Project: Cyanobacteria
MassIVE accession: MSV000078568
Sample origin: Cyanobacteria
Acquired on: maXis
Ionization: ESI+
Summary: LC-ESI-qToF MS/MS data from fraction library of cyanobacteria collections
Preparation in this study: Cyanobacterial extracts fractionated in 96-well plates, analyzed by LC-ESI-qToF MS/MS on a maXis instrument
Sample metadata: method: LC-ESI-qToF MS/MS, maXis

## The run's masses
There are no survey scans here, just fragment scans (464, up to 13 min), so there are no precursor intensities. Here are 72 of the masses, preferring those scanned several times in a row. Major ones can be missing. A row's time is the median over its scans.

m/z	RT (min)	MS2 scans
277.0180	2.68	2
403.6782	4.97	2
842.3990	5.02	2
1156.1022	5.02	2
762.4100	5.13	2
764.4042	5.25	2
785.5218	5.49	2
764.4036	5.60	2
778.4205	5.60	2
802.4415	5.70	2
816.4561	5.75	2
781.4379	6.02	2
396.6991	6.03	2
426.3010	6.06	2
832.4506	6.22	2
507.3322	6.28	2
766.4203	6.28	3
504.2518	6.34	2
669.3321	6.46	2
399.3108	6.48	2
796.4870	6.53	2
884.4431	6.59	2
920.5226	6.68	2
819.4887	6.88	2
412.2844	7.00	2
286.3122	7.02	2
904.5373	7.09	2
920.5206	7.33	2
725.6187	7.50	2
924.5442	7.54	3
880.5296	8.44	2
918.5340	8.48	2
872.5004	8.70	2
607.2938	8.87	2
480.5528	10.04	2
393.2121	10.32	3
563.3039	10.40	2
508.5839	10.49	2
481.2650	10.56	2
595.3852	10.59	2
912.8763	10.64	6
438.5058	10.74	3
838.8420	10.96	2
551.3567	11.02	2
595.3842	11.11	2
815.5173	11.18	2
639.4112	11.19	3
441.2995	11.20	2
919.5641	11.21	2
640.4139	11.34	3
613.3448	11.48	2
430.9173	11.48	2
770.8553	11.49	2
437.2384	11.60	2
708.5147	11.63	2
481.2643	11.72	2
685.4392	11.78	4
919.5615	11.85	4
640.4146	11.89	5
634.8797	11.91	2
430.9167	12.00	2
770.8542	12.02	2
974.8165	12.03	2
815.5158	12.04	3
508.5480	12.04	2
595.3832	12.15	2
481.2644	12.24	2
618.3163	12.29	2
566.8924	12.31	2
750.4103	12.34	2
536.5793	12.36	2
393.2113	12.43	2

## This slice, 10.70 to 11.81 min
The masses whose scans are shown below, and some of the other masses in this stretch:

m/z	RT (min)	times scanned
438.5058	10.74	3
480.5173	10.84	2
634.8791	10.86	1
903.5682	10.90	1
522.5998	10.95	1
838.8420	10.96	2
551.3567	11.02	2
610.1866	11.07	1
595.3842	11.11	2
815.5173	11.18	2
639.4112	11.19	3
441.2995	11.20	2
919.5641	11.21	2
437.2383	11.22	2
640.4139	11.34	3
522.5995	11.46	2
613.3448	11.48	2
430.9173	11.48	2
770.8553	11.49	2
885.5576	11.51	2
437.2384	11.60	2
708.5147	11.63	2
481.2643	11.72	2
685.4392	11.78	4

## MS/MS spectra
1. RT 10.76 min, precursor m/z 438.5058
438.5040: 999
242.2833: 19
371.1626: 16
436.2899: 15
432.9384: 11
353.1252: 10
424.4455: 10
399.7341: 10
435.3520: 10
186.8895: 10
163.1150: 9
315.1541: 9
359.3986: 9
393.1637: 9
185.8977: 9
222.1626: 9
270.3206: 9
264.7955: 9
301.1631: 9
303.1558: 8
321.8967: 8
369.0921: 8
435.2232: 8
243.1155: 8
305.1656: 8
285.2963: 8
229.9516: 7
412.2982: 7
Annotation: Tentative composition C30H64N+. A better scan would help confirm this.

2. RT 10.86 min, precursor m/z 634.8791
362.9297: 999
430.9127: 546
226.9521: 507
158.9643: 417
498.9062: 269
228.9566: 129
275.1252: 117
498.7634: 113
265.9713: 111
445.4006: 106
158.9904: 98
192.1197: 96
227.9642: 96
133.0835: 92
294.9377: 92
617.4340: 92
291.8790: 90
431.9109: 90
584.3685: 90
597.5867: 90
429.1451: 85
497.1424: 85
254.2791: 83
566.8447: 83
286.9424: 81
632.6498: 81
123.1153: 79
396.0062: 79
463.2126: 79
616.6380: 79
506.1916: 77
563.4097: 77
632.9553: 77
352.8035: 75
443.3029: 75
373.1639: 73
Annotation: Likely salt cluster ion. A better scan would help confirm this. (p = 0.74)

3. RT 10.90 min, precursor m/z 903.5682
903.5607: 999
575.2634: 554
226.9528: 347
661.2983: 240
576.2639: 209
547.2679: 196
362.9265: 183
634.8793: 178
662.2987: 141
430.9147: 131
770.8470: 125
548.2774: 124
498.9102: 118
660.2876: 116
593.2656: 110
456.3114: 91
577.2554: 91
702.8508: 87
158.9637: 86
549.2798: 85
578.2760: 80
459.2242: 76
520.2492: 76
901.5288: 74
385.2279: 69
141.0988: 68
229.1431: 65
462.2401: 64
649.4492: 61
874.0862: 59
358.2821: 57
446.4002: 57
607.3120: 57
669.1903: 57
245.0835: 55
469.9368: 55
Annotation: Likely formula C55H74N4O7 ([M+H]+, ion C55H75N4O7+). A better scan would help confirm this. (p = 0.75).
Possible structures for C55H74N4O7 [M+H]+ (probability):
C=Cc1c(C)c2cc3nc(c4c5nc(cc6[nH]c(cc1[nH]2)c(C)c6CC)C(C)=C5C(=O)OC4(O)C(=O)OC)C(CCC(=O)OCC=C(C)CCCC(C)CCCC(C)CCCC(C)C)C3C 0.09
CCC1=C(C)C2=NC1=CC1=C(C)C3=C(O)C(O)(C(=O)OC)C(=C4NC(=CC5=NC(=C2)C(C(C)=O)=C5C)C(C)C4CCC(=O)OCC=C(C)CCCC(C)CCCC(C)CCCC(C)C)C3=N1 0.03
none of these 0.88
Assigned peaks:
385.2279: C26H29N2O+
575.2634: C35H35N4O4+
577.2554: C37H37O6+
593.2656: C36H37N2O6+
660.2876: C41H42NO7+
903.5607: C55H75N4O7+ precursor

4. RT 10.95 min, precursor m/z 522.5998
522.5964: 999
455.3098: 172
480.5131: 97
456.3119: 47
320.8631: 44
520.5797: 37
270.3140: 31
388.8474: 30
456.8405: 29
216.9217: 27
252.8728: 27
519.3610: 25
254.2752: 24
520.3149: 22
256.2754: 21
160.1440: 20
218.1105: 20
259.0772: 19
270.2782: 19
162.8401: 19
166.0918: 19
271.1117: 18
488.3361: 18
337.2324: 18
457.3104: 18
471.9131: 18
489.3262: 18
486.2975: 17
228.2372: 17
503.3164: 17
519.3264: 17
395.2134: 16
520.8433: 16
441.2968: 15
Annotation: Tentative composition C36H76N+. A better scan would help confirm this.

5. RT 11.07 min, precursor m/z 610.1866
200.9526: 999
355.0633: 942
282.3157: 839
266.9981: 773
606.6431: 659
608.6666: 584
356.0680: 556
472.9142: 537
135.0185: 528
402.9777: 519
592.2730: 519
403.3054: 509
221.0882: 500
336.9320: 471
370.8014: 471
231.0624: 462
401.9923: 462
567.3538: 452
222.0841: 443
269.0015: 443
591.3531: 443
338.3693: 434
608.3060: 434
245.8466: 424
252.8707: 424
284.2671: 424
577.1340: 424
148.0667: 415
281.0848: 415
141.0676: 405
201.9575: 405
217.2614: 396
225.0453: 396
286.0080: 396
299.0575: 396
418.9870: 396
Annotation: Likely siloxane background ion. A better scan would help confirm this. (p = 0.92)

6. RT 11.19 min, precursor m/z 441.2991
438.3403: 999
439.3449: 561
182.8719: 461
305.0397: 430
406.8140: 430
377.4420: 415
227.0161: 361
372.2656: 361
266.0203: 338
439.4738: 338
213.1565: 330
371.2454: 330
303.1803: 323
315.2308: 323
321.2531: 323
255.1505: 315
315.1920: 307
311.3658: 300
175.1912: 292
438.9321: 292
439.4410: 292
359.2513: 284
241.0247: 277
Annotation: Tentative composition C26H42NaO4+. A better scan would help confirm this.

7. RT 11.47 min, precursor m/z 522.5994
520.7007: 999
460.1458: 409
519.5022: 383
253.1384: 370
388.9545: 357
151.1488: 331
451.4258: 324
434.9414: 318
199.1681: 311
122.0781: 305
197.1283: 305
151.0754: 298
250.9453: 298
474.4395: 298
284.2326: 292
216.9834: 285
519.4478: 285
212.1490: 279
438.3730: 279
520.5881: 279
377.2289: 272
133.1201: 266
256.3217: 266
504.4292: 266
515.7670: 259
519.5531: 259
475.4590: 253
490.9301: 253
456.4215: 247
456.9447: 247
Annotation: Tentative composition C36H76N+. A better scan would help confirm this.

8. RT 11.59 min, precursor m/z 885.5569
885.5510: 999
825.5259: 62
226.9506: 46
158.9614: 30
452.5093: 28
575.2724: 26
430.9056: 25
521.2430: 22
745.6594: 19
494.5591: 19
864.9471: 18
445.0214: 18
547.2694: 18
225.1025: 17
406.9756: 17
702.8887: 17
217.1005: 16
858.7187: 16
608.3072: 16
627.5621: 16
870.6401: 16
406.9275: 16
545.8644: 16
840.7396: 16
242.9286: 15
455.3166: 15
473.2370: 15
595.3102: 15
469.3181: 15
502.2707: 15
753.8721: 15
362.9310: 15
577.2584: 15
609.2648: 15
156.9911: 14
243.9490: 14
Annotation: Tentative composition C55H73N4O6+. This ion alone may not settle the call.

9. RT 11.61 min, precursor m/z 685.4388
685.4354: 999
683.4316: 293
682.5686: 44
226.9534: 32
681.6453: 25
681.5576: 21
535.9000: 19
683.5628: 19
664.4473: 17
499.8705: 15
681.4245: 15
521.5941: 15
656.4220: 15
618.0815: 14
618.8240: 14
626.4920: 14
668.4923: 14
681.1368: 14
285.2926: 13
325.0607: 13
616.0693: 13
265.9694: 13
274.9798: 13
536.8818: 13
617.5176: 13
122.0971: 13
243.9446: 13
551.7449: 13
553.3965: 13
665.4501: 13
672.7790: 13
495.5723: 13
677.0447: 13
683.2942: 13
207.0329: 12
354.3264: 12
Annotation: Composition C42H63NaO4P+; not identified further. This ion alone may not settle the call.

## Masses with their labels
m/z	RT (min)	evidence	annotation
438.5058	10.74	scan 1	tentatively C30H64N+
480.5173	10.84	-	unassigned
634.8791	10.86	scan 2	probably a salt cluster ion
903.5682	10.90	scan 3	probably C55H74N4O7 [M+H]+
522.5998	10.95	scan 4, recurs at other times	tentatively C36H76N+ (perhaps background, or a peak's tail)
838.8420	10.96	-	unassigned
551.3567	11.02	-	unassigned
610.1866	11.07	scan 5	probably a siloxane background ion
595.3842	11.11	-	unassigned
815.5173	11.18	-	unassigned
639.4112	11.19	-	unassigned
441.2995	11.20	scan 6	tentatively C26H42NaO4+
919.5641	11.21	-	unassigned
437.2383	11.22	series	likely a PEG-type polymer or detergent, in a series with steps of C2H4O
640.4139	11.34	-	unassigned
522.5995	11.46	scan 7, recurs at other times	tentatively C36H76N+ (perhaps background, or a peak's tail)
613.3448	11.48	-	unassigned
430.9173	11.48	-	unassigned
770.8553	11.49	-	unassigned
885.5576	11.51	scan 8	tentatively C55H73N4O6+
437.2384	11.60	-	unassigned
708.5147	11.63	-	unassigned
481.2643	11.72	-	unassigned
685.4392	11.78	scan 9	probably C42H63NaO4P+